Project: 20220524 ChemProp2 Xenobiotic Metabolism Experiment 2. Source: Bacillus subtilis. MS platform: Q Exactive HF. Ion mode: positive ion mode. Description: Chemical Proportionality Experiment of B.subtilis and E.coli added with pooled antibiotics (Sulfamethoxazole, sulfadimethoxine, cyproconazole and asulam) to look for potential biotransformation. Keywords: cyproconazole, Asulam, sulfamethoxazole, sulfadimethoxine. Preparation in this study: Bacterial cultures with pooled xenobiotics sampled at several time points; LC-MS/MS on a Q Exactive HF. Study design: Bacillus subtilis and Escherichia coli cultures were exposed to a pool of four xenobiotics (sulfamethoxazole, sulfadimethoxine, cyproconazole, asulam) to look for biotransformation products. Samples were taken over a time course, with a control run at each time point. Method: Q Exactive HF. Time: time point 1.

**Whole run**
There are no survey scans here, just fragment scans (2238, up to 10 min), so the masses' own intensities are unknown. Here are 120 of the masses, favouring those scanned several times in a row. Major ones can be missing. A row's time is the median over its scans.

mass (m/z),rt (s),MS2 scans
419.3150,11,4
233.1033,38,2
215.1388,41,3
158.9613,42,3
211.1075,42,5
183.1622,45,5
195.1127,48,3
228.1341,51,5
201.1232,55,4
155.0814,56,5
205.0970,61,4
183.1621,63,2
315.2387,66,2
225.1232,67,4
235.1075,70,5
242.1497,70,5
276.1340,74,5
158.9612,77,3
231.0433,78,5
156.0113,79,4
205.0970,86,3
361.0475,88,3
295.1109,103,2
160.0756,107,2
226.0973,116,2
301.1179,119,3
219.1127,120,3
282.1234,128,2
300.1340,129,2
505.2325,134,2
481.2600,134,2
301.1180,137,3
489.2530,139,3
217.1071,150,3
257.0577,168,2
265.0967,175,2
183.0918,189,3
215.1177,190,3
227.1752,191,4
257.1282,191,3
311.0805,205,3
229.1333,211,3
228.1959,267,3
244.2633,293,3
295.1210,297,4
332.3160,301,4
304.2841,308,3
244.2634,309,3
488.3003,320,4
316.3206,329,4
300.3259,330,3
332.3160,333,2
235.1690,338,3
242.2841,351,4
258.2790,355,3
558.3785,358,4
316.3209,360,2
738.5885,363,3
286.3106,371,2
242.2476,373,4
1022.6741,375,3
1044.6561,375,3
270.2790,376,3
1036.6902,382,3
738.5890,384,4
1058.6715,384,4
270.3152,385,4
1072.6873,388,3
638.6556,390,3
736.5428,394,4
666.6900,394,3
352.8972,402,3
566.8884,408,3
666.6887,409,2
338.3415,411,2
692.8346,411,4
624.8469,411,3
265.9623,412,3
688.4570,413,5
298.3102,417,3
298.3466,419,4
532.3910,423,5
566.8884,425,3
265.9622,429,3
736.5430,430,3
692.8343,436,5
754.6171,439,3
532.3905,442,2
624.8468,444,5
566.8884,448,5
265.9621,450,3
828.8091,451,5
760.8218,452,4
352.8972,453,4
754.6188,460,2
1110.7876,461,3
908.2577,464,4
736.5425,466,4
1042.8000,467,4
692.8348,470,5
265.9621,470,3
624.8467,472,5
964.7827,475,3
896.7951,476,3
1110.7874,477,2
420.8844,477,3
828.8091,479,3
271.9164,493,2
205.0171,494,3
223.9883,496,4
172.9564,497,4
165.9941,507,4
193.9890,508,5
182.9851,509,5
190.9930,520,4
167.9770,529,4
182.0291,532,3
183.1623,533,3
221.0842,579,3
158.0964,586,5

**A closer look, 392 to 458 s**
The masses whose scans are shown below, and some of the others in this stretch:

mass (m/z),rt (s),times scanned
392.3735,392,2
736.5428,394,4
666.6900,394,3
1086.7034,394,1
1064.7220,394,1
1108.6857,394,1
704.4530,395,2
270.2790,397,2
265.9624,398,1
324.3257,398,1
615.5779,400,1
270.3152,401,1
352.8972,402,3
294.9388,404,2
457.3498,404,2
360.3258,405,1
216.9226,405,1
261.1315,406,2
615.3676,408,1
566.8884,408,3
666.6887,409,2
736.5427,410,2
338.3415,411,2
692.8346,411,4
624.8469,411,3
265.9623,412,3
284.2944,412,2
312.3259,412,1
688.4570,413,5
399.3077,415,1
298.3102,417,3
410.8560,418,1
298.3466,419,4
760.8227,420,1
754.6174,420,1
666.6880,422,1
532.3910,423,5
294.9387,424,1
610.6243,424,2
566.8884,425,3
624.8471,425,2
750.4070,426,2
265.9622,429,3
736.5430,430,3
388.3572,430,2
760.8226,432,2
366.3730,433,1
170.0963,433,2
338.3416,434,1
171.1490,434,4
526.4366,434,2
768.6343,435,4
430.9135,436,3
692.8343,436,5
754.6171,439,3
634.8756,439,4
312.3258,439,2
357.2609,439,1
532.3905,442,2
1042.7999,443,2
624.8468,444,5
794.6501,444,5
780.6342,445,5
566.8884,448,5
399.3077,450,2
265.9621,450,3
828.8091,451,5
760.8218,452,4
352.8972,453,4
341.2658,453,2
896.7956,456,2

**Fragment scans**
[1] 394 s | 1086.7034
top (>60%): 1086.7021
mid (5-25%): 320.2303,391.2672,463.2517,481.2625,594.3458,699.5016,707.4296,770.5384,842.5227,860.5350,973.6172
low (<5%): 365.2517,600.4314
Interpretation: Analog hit: Surfactin B | CC(C)CCCCCCCCC1CC(=O)NC(CCC(=O)O)C(=O)NC(CC(C)C)C(=O)NC(CC(C)C)C(=O)NC(C(C)C)C(=O)NC(CC(=O)O)C(=O)NC(CC(C)C)C(=O)NC(CC(C)C)C(=O)O1 | [M+Na]+ | delta +42.0470 | +C3H6. Formula C55H97N7O13, [M+Na]+. Most simply C3H6 more (longer chain), position undetermined.
Peak assignments: m/z 1086.7021 precursor; m/z 973.6172 C49H86N6NaO12+; m/z 707.4296 C32H64N2NaO13+

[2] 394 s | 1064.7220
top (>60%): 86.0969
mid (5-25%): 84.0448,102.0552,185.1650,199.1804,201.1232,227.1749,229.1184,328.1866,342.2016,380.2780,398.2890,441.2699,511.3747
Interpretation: Elutes with scan 1, and the two masses fit one molecule, C55H97N7O13, as [M+Na]+ there and [M+H]+ here. That would make the ion C55H98N7O13+.
Peak assignments: m/z 380.2780 C18H34N7O2+; m/z 328.1866 C15H26N3O5+; m/z 229.1184 C10H17N2O4+; m/z 227.1749 C12H23N2O2+; m/z 201.1232 C9H17N2O3+; m/z 199.1804 C11H23N2O+; m/z 185.1650 C10H21N2O+; m/z 102.0552 C4H8NO2+; m/z 86.0969 C5H12N+; m/z 84.0448 C4H6NO+

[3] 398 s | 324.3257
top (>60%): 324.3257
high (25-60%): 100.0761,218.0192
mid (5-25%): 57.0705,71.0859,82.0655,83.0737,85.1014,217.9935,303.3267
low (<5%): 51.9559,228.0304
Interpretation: The ion is C21H42NO+.
Peak assignments: m/z 324.3257 precursor; m/z 100.0761 C5H10NO+; m/z 85.1014 C6H13+; m/z 82.0655 C5H8N+; m/z 71.0859 C5H11+; m/z 57.0705 C4H9+

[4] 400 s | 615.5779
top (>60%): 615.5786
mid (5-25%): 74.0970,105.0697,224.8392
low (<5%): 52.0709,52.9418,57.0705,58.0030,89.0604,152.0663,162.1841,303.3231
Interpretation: Small ions: 105.0697 C8H9+, 74.0970 C4H12N+.

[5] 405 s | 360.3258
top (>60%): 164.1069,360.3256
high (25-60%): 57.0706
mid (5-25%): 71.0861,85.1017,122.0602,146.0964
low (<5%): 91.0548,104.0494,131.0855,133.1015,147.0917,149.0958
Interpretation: The ion is C24H42NO+.
Peak assignments: m/z 360.3256 precursor; m/z 164.1069 C10H14NO+; m/z 146.0964 C10H12N+; m/z 133.1015 C10H13+; m/z 122.0602 C7H8NO+; m/z 85.1017 C6H13+; m/z 71.0861 C5H11+; m/z 57.0706 C4H9+

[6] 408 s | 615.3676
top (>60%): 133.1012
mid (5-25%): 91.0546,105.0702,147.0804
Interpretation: Ranked ion formulas (unconfirmed): C39H51O6+ 0.82. Top candidate: [M+H]+ of C39H50O6. If C39H51O6+: peaks explained: 147.0804 C10H11O+, 133.1012 C10H13+, 105.0702 C8H9+, 91.0546 C7H7+.

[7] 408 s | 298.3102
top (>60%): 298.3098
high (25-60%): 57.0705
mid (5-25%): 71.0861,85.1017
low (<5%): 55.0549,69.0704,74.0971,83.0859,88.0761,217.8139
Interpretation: Likely formula C19H39NO ([M+H]+, ion C19H40NO+).
Peak assignments: m/z 298.3098 precursor; m/z 85.1017 C6H13+; m/z 74.0971 C4H12N+; m/z 71.0861 C5H11+; m/z 57.0705 C4H9+

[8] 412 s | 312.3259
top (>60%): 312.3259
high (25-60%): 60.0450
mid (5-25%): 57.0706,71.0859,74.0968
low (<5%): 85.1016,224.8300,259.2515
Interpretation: Likely formula C20H41NO ([M+H]+, ion C20H42NO+).
Peak assignments: m/z 312.3259 precursor; m/z 85.1016 C6H13+; m/z 74.0968 C4H12N+; m/z 71.0859 C5H11+; m/z 60.0450 C2H6NO+; m/z 57.0706 C4H9+
Chance of each structure for C20H41NO [M+H]+: 0.46 N-octadecylacetamide, CCCCCCCCCCCCCCCCCCNC(C)=O; 0.54 other

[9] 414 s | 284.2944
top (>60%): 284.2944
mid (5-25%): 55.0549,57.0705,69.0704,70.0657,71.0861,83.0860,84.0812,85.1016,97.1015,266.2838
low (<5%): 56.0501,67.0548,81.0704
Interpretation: Likely formula C18H37NO ([M+H]+, ion C18H38NO+).
Peak assignments: m/z 284.2944 precursor; m/z 266.2838 C18H36N+ (loss of H2O); m/z 97.1015 C7H13+; m/z 85.1016 C6H13+; m/z 84.0812 C5H10N+; m/z 83.0860 C6H11+; m/z 81.0704 C6H9+; m/z 71.0861 C5H11+; m/z 70.0657 C4H8N+; m/z 69.0704 C5H9+; m/z 67.0548 C5H7+; m/z 57.0705 C4H9+; m/z 56.0501 C3H6N+; m/z 55.0549 C4H7+
Chance of each structure for C18H37NO [M+H]+: 0.18 N-octadecylidenehydroxylamine, CCCCCCCCCCCCCCCCCC=NO; 0.82 other

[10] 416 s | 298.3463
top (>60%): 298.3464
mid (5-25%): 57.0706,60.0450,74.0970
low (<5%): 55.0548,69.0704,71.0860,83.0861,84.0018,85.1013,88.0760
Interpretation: The ion is C20H44N+. Class: Organonitrogen compounds.
Peak assignments: m/z 298.3464 precursor; m/z 85.1013 C6H13+; m/z 83.0861 C6H11+; m/z 74.0970 C4H12N+; m/z 71.0860 C5H11+; m/z 69.0704 C5H9+; m/z 57.0706 C4H9+; m/z 55.0548 C4H7+

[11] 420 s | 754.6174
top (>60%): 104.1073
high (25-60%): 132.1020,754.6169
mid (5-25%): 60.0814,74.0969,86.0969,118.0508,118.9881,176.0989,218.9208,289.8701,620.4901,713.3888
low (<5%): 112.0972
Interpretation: Tentative composition C44H84NO8+.
Peak assignments: m/z 754.6169 precursor; m/z 132.1020 C6H14NO2+; m/z 118.0508 C4H8NO3+; m/z 104.1073 C5H14NO+; m/z 86.0969 C5H12N+; m/z 74.0969 C4H12N+; m/z 60.0814 C3H10N+

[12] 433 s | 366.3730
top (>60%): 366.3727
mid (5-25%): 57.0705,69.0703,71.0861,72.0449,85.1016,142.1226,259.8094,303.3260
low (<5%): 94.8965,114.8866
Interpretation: The ion is C24H48NO+.
Peak assignments: m/z 366.3727 precursor; m/z 142.1226 C8H16NO+; m/z 85.1016 C6H13+; m/z 72.0449 C3H6NO+; m/z 71.0861 C5H11+; m/z 69.0703 C5H9+; m/z 57.0705 C4H9+

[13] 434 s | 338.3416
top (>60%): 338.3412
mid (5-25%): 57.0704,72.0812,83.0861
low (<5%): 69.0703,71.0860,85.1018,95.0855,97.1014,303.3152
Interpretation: Likely formula C22H43NO ([M+H]+, ion C22H44NO+).
Peak assignments: m/z 338.3412 precursor; m/z 97.1014 C7H13+; m/z 95.0855 C7H11+; m/z 85.1018 C6H13+; m/z 83.0861 C6H11+; m/z 72.0812 C4H10N+; m/z 71.0860 C5H11+; m/z 69.0703 C5H9+; m/z 57.0704 C4H9+

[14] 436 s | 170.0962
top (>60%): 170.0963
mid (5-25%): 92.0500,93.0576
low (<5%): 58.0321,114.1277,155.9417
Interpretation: The ion is C12H12N+. Class: Benzene and substituted derivatives.
Peak assignments: m/z 170.0963 precursor; m/z 93.0576 C6H7N+•; m/z 92.0500 C6H6N+ (loss of C6H6)

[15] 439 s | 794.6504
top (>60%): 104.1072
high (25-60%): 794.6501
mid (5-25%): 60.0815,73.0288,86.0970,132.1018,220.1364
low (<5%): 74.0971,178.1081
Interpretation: Tentative composition C47H88NO8+.
Peak assignments: m/z 794.6501 precursor; m/z 178.1081 C7H16NO4+; m/z 132.1018 C6H14NO2+; m/z 104.1072 C5H14NO+; m/z 86.0970 C5H12N+; m/z 73.0288 C3H5O2+; m/z 60.0815 C3H10N+

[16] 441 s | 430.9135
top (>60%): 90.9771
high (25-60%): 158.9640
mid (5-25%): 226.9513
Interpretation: Likely salt cluster ion.

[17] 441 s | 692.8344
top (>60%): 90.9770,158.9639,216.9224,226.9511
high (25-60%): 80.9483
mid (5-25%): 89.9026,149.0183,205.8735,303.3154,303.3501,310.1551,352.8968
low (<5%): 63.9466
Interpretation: Likely inorganic or metal-containing ion.

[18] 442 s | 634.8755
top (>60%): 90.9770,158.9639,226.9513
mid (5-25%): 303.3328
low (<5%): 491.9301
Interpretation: Likely salt cluster ion.

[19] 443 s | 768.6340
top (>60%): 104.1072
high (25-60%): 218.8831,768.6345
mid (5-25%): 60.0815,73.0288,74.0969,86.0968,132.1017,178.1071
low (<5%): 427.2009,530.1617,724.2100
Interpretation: Tentative composition C45H86NO8+.
Peak assignments: m/z 768.6345 precursor; m/z 178.1071 C7H16NO4+; m/z 132.1017 C6H14NO2+; m/z 104.1072 C5H14NO+; m/z 86.0968 C5H12N+; m/z 74.0969 C4H12N+; m/z 73.0288 C3H5O2+; m/z 60.0815 C3H10N+

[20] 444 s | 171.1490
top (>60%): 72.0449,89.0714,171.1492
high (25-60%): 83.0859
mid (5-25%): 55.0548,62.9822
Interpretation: Likely formula C9H18N2O ([M+H]+, ion C9H19N2O+).
Peak assignments: m/z 171.1492 precursor; m/z 89.0714 C3H9N2O+ (loss of C6H10); m/z 83.0859 C6H11+ (loss of C3H8N2O); m/z 72.0449 C3H6NO+ (loss of C6H13N); m/z 55.0548 C4H7+
Chance of each structure for C9H18N2O [M+H]+: 0.28 3-Cyclohexyl-1,1-dimethylurea, CN(C)C(=O)NC1CCCCC1; 0.72 other

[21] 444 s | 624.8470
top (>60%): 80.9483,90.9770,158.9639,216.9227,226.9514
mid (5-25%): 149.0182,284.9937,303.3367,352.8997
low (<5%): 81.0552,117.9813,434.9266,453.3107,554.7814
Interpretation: Likely inorganic or metal-containing ion.

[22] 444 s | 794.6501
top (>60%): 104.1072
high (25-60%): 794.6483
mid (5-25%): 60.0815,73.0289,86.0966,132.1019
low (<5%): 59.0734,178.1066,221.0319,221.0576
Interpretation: Tentative composition C47H88NO8+.
Peak assignments: m/z 794.6483 precursor; m/z 132.1019 C6H14NO2+; m/z 104.1072 C5H14NO+; m/z 86.0966 C5H12N+; m/z 73.0289 C3H5O2+; m/z 60.0815 C3H10N+

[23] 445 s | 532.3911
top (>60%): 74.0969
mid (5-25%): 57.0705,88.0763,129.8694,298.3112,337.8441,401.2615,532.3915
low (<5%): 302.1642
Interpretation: Small ions: 88.0763 C4H10NO+, 74.0969 C4H12N+. Ranked ion formulas (unconfirmed): C32H55NO3P+ 0.18.

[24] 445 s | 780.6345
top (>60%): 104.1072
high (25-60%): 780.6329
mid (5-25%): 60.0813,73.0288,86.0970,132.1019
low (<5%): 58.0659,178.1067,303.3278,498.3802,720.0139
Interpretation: Likely formula C46H86NO8 ([M]+, ion C46H86NO8+). Class: Glycerolipids.
Peak assignments: m/z 780.6329 precursor; m/z 132.1019 C6H14NO2+; m/z 104.1072 C5H14NO+; m/z 86.0970 C5H12N+; m/z 73.0288 C3H5O2+; m/z 60.0813 C3H10N+

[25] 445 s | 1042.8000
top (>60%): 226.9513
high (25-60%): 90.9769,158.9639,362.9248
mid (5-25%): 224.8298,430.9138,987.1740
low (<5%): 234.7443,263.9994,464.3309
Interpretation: Likely salt cluster ion.

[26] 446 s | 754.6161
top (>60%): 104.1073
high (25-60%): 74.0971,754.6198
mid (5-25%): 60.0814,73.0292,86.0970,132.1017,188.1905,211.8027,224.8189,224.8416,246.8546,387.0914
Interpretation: Tentative composition C44H84NO8+.
Peak assignments: m/z 754.6198 precursor; m/z 132.1017 C6H14NO2+; m/z 104.1073 C5H14NO+; m/z 86.0970 C5H12N+; m/z 74.0971 C4H12N+; m/z 73.0292 C3H5O2+; m/z 60.0814 C3H10N+

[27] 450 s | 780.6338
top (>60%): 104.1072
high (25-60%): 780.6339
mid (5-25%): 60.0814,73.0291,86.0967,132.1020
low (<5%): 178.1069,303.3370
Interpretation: Likely formula C46H86NO8 ([M]+, ion C46H86NO8+). Class: Glycerolipids.
Peak assignments: m/z 780.6339 precursor; m/z 132.1020 C6H14NO2+; m/z 104.1072 C5H14NO+; m/z 86.0967 C5H12N+; m/z 73.0291 C3H5O2+; m/z 60.0814 C3H10N+

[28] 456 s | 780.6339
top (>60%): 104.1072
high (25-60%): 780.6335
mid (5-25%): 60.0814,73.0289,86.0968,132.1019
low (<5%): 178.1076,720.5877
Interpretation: Likely formula C46H86NO8 ([M]+, ion C46H86NO8+). Class: Glycerolipids.
Peak assignments: m/z 780.6335 precursor; m/z 178.1076 C7H16NO4+; m/z 132.1019 C6H14NO2+; m/z 104.1072 C5H14NO+; m/z 86.0968 C5H12N+; m/z 73.0289 C3H5O2+; m/z 60.0814 C3H10N+

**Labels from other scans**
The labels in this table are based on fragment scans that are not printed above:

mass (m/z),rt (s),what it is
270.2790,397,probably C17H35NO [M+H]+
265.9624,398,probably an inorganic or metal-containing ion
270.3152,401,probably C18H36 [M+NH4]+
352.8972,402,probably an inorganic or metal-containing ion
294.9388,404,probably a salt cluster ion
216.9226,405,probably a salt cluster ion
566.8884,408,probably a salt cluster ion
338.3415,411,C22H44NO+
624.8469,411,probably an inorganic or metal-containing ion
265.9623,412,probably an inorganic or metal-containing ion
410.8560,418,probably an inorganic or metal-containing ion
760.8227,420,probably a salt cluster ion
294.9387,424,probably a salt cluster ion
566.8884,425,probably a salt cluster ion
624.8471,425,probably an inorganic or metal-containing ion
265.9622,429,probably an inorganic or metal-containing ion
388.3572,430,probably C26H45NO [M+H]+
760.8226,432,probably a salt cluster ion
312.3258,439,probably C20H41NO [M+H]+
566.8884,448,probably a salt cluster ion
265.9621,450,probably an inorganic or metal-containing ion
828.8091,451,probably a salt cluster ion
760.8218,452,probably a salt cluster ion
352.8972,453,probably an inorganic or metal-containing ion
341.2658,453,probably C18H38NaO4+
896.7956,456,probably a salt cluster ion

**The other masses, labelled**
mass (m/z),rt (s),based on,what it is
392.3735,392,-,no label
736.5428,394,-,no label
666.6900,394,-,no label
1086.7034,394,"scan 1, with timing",probably [M+Na]+ of the molecule that gives 1064.7220 (C55H97N7O13)
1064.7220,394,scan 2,probably C55H97N7O13 [M+H]+
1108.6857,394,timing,probably [M+2Na-H]+ of the molecule that gives 1064.7220 (C55H97N7O13)
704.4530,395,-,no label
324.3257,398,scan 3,C21H42NO+
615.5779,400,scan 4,no label
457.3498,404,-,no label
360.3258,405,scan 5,C24H42NO+
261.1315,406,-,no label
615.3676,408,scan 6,no label
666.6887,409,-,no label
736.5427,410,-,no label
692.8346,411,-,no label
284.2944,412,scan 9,probably C18H37NO [M+H]+
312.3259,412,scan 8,probably C20H41NO [M+H]+
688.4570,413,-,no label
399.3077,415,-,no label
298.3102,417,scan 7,probably C19H39NO [M+H]+
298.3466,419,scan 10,C20H44N+
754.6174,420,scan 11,tentatively C44H84NO8+
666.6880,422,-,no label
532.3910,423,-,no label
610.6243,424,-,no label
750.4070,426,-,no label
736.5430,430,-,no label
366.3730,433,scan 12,C24H48NO+
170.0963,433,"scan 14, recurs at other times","C12H12N+ (perhaps background, or a peak's tail)"
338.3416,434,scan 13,probably C22H43NO [M+H]+
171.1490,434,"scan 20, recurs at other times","probably C9H18N2O [M+H]+ (perhaps background, or a peak's tail)"
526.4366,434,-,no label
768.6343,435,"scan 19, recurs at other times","tentatively C45H86NO8+ (perhaps background, or a peak's tail)"
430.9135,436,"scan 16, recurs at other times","probably a salt cluster ion (perhaps background, or a peak's tail)"
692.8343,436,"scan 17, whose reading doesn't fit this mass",no label
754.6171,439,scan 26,tentatively C44H84NO8+
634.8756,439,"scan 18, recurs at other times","probably a salt cluster ion (perhaps background, or a peak's tail)"
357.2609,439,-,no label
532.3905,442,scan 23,no label
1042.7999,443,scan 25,probably a salt cluster ion
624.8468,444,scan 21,probably an inorganic or metal-containing ion
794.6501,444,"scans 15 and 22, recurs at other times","tentatively C47H88NO8+ (perhaps background, or a peak's tail)"
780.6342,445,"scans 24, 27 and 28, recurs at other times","probably C46H86NO8 [M]+ (perhaps background, or a peak's tail)"
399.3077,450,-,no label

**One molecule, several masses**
- At 394 s, 3 masses probably come from one molecule, C55H97N7O13: 1064.7220 [M+H]+, 1086.7034 [M+Na]+ and 1108.6857 [M+2Na-H]+.